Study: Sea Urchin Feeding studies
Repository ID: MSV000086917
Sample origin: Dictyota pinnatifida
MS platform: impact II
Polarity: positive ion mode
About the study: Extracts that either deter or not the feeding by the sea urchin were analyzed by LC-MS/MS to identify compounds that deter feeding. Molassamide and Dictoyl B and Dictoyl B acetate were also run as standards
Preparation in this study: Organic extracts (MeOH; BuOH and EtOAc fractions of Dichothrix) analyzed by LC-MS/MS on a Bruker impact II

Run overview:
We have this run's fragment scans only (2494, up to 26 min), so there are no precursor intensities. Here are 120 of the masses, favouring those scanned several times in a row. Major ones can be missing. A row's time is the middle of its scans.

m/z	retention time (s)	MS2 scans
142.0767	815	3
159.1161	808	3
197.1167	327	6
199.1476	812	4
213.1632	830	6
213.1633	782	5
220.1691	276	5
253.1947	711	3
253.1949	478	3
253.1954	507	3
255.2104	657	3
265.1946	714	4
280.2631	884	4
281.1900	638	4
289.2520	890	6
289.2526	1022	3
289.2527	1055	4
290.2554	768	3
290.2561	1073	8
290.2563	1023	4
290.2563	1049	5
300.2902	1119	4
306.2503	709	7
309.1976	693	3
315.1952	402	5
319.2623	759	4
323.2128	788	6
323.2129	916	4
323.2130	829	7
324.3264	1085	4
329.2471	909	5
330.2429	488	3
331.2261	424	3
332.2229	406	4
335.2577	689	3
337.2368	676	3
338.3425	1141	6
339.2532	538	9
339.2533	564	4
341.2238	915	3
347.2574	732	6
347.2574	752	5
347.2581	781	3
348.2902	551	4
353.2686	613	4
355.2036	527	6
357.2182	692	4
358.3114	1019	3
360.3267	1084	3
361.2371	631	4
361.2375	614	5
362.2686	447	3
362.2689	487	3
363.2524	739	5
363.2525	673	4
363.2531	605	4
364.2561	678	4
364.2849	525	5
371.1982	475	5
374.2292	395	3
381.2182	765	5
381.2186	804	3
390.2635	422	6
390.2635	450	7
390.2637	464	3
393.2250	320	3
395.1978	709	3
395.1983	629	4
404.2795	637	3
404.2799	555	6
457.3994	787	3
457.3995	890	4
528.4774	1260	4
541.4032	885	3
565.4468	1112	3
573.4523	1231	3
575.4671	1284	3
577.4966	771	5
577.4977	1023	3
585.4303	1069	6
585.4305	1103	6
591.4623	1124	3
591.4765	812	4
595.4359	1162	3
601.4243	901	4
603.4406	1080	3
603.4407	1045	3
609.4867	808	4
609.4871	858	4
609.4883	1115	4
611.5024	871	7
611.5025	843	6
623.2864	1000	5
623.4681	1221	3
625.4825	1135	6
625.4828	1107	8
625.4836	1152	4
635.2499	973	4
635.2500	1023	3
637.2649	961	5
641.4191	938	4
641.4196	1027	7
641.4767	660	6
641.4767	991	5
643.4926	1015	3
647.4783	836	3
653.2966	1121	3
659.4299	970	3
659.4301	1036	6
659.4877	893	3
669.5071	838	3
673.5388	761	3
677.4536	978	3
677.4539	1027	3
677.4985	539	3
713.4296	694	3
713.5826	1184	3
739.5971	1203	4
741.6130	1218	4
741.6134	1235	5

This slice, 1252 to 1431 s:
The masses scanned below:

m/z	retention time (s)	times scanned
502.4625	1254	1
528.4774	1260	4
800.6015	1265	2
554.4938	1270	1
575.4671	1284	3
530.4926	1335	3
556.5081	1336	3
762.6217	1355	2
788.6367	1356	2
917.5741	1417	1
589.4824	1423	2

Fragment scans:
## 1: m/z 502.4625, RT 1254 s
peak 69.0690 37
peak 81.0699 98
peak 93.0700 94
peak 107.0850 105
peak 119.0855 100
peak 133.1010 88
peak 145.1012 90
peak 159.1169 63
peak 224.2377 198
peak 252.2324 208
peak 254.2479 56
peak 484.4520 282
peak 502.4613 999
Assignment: Best ion formula, uncertain: C33H60NO2+. (p = 0.73).
Peak formulas, by exact mass:
- 502.4613 = precursor
- 484.4520 = C33H58NO+ loss of H2O
- 254.2479 = C16H32NO+
- 252.2324 = C16H30NO+
- 224.2377 = C15H30N+
- 119.0855 = C9H11+
- 107.0850 = C8H11+
- 93.0700 = C7H9+
- 81.0699 = C6H9+
- 69.0690 = C5H9+

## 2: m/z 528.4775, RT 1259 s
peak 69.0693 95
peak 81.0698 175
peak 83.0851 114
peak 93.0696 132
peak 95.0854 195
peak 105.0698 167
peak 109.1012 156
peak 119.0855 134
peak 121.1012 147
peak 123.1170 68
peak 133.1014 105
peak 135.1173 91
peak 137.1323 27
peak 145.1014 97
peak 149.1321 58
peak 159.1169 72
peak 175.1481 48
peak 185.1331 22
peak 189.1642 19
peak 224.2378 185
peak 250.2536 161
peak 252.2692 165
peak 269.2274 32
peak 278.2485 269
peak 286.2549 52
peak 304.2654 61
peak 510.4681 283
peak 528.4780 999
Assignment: Probably Cer 35:4;O2, C35H63NO3, as [M+H-H2O]+. (p = 0.75).
Peak formulas, by exact mass:
- 528.4780 = precursor
- 510.4681 = C35H60NO+ loss of H2O
- 224.2378 = C15H30N+
- 189.1642 = C14H21+
- 175.1481 = C13H19+
- 149.1321 = C11H17+
- 137.1323 = C10H17+
- 135.1173 = C10H15+
- 123.1170 = C9H15+
- 119.0855 = C9H11+
- 109.1012 = C8H13+
- 105.0698 = C8H9+
- 95.0854 = C7H11+
- 93.0696 = C7H9+
- 83.0851 = C6H11+
- 81.0698 = C6H9+
- 69.0693 = C5H9+

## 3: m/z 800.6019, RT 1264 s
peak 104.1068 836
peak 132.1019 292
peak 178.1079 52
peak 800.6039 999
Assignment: Best ion formula, uncertain: C48H82NO8+.
Peak formulas, by exact mass:
- 800.6039 = precursor
- 132.1019 = C6H14NO2+
- 104.1068 = C5H14NO+

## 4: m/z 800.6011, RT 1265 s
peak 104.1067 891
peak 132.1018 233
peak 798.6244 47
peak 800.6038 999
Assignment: Best ion formula, uncertain: C48H82NO8+.
Peak formulas, by exact mass:
- 800.6038 = precursor
- 132.1018 = C6H14NO2+
- 104.1067 = C5H14NO+

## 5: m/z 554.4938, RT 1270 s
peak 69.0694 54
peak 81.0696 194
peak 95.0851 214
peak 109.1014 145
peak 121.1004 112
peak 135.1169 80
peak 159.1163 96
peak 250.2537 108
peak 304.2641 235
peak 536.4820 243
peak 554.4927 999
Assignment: Best ion formula, uncertain: C37H64NO2+. (p = 0.51).
Chance of each structure for C37H60O2 [M+NH4]+:
- CCC=CCCCCC(=O)OC1CCC2(C)C(=CCC3C2CCC2(C)C(C(C)C=CC(C)C(C)C)CCC32)C1: 12%
- none of these: 88%
Peak formulas, by exact mass:
- 554.4927 = precursor
- 536.4820 = C37H62NO+ loss of H2O
- 304.2641 = C20H34NO+
- 135.1169 = C10H15+
- 109.1014 = C8H13+
- 95.0851 = C7H11+
- 81.0696 = C6H9+
- 69.0694 = C5H9+

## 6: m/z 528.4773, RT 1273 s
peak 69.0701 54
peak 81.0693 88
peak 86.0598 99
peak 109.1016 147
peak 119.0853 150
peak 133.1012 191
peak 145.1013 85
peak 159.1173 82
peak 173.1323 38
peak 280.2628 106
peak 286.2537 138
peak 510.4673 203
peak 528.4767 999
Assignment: Best ion formula, uncertain: C35H62NO2+. (p = 0.79).
Chance of each structure for C35H58O2 [M+NH4]+:
- CCCCCCCC(=O)OC1CCC(C)=C(C=CC2=CCCC3(C)C2CCC3C(C)CCCC(C)C)C1: 16%
- C=C1CCC(OC(=O)CCCCCCC)CC1=CC=C1CCCC2(C)C1CCC2C(C)CCCC(C)C: 12%
- none of these: 72%
Peak formulas, by exact mass:
- 528.4767 = precursor
- 510.4673 = C35H60NO+ loss of H2O
- 280.2628 = C18H34NO+
- 119.0853 = C9H11+
- 109.1016 = C8H13+
- 86.0598 = C4H8NO+
- 81.0693 = C6H9+
- 69.0701 = C5H9+

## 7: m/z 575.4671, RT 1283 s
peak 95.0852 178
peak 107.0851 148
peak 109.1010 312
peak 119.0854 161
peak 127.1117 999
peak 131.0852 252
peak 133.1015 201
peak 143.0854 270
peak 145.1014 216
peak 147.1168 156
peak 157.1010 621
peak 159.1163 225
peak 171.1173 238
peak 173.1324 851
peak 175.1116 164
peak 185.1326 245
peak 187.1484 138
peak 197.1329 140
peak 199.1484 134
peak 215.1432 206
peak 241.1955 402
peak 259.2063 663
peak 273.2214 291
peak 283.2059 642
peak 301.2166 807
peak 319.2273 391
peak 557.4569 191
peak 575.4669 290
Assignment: Composition C36H63O5+; not identified further. (p = 0.96).
Peak formulas, by exact mass:
- 575.4669 = precursor
- 557.4569 = C36H61O4+ loss of H2O
- 319.2273 = C20H31O3+
- 301.2166 = C20H29O2+
- 283.2059 = C20H27O+
- 273.2214 = C19H29O+
- 259.2063 = C18H27O+
- 241.1955 = C18H25+
- 215.1432 = C15H19O+
- 175.1116 = C12H15O+
- 119.0854 = C9H11+
- 109.1010 = C8H13+
- 107.0851 = C8H11+
- 95.0852 = C7H11+

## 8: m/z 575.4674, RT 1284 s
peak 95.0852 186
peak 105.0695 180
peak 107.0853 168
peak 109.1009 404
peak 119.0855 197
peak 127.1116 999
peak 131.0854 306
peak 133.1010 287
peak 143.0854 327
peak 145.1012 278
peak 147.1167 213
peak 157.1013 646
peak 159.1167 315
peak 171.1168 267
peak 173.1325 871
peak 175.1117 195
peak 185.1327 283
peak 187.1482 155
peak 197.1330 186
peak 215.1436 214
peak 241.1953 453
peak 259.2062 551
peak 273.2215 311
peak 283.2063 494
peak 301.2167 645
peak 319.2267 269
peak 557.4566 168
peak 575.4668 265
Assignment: Composition C36H63O5+; not identified further. (p = 0.96).
Peak formulas, by exact mass:
- 575.4668 = precursor
- 557.4566 = C36H61O4+ loss of H2O
- 319.2267 = C20H31O3+
- 301.2167 = C20H29O2+
- 283.2063 = C20H27O+
- 273.2215 = C19H29O+
- 259.2062 = C18H27O+
- 241.1953 = C18H25+
- 175.1117 = C12H15O+
- 119.0855 = C9H11+
- 109.1009 = C8H13+
- 107.0853 = C8H11+
- 105.0695 = C8H9+
- 95.0852 = C7H11+

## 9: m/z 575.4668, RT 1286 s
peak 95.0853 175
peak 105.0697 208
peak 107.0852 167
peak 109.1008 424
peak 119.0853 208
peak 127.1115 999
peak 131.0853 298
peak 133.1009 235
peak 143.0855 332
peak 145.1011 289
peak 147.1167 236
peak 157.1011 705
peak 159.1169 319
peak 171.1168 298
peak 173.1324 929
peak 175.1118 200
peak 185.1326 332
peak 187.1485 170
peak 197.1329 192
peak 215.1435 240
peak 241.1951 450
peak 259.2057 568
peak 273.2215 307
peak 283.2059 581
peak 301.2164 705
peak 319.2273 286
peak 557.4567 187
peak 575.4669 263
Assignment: Composition C36H63O5+; not identified further. (p = 0.96).
Peak formulas, by exact mass:
- 575.4669 = precursor
- 557.4567 = C36H61O4+ loss of H2O
- 319.2273 = C20H31O3+
- 301.2164 = C20H29O2+
- 283.2059 = C20H27O+
- 273.2215 = C19H29O+
- 259.2057 = C18H27O+
- 241.1951 = C18H25+
- 215.1435 = C15H19O+
- 175.1118 = C12H15O+
- 119.0853 = C9H11+
- 109.1008 = C8H13+
- 107.0852 = C8H11+
- 105.0697 = C8H9+
- 95.0853 = C7H11+

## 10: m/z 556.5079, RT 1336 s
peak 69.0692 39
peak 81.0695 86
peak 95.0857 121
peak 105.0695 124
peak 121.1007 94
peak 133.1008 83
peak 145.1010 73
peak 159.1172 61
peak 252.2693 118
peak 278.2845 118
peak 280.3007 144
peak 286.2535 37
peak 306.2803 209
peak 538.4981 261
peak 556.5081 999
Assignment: Probably Cer 37:4;O2, C37H67NO3, as [M+H-H2O]+. (p = 0.81).
Peak formulas, by exact mass:
- 556.5081 = precursor
- 538.4981 = C37H64NO+ loss of H2O
- 286.2535 = C20H32N+
- 278.2845 = C19H36N+
- 105.0695 = C8H9+
- 95.0857 = C7H11+
- 81.0695 = C6H9+
- 69.0692 = C5H9+

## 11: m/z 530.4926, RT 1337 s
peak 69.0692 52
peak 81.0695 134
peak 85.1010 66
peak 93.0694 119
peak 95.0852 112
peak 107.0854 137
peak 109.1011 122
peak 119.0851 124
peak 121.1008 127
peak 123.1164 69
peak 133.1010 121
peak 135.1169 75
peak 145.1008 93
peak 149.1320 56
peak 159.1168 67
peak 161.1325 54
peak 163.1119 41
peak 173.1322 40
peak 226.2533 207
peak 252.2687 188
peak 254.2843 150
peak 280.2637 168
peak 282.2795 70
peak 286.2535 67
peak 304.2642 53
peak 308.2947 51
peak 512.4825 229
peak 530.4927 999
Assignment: Best ion formula, uncertain: C35H64NO2+. (p = 0.78).
Peak formulas, by exact mass:
- 530.4927 = precursor
- 512.4825 = C35H62NO+ loss of H2O
- 308.2947 = C20H38NO+
- 304.2642 = C20H34NO+
- 286.2535 = C20H32N+
- 282.2795 = C18H36NO+
- 280.2637 = C18H34NO+
- 254.2843 = C17H36N+
- 252.2687 = C17H34N+
- 226.2533 = C15H32N+
- 163.1119 = C11H15O+
- 161.1325 = C12H17+
- 149.1320 = C11H17+
- 135.1169 = C10H15+
- 123.1164 = C9H15+
- 119.0851 = C9H11+
- 109.1011 = C8H13+
- 107.0854 = C8H11+
- 95.0852 = C7H11+
- 93.0694 = C7H9+
- 85.1010 = C6H13+
- 81.0695 = C6H9+
- 69.0692 = C5H9+

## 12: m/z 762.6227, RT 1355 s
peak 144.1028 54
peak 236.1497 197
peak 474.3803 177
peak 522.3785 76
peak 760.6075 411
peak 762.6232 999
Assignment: Fragments are those of a DGTS or DGTA betaine lipid. Mass fits DGTS 36:3, C46H83NO7, as [M+H]+.
Peak formulas, by exact mass:
- 762.6232 = precursor
- 522.3785 = C30H52NO6+
- 236.1497 = C10H22NO5+

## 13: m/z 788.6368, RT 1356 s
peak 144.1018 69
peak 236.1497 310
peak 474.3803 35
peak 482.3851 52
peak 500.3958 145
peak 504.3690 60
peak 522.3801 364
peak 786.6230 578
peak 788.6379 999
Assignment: DGTS or DGTA betaine lipid; DGTS 38:4; C48H85NO7; [M+H]+.
Peak formulas, by exact mass:
- 788.6379 = precursor
- 522.3801 = C30H52NO6+
- 504.3690 = C30H50NO5+
- 500.3958 = C28H54NO6+
- 482.3851 = C28H52NO5+
- 236.1497 = C10H22NO5+
- 144.1018 = C7H14NO2+

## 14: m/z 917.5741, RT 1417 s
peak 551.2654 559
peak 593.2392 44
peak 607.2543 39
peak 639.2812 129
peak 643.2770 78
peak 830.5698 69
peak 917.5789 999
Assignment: Best ion formula, uncertain: C56H77N4O7+. (p = 0.68).
Chance of each structure for C56H76N4O7 [M+H]+:
- C=Cc1c(C)c2cc3nc(c4c5nc(cc6[nH]c(cc1[nH]2)c(C)c6CC)C(C)=C5C(=O)OC4(OC)C(=O)OC)C(CCC(=O)OCC=C(C)CCCC(C)CCCC(C)CCCC(C)C)C3C: 16%
- C=Cc1c2[nH]c(c1C)C=C1N=C(C(=C(O)C(=O)OC)C3=NC(=CC4=NC(=C2)C(C)=C4CC)C(C)=C3C(=O)OC)C(CCC(=O)OCC=C(C)CCCC(C)CCCC(C)CCCC(C)C)C1C: 6%
- none of these: 78%
Peak formulas, by exact mass:
- 917.5789 = precursor
- 639.2812 = C36H39N4O7+
- 607.2543 = C35H35N4O6+
- 593.2392 = C34H33N4O6+
- 551.2654 = C33H35N4O4+

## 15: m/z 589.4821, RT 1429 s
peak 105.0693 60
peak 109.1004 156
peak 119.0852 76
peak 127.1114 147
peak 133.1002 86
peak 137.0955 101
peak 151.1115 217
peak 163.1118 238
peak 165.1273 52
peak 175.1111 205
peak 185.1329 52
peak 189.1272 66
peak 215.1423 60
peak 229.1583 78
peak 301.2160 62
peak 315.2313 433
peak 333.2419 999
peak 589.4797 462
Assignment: Composition C37H65O5+; not identified further. (p = 0.93).
Peak formulas, by exact mass:
- 589.4797 = precursor
- 333.2419 = C21H33O3+
- 315.2313 = C21H31O2+
- 301.2160 = C20H29O2+
- 229.1583 = C16H21O+
- 215.1423 = C15H19O+
- 189.1272 = C13H17O+
- 175.1111 = C12H15O+
- 165.1273 = C11H17O+
- 163.1118 = C11H15O+
- 151.1115 = C10H15O+
- 137.0955 = C9H13O+
- 119.0852 = C9H11+
- 109.1004 = C8H13+
- 105.0693 = C8H9+

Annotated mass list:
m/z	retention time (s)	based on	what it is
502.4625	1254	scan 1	tentatively C33H60NO2+
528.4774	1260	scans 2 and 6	likely Cer 35:4;O2, C35H63NO3 [M+H-H2O]+
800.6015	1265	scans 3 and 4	tentatively C48H82NO8+
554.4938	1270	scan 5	tentatively C37H64NO2+
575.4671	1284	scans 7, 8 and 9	C36H63O5+
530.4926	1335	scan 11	tentatively C35H64NO2+
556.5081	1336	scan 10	likely Cer 37:4;O2, C37H67NO3 [M+H-H2O]+
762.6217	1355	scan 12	DGTS 36:3, C46H83NO7 [M+H]+
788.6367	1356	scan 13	DGTS 38:4, C48H85NO7 [M+H]+
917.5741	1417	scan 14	tentatively C56H77N4O7+
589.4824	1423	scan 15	C37H65O5+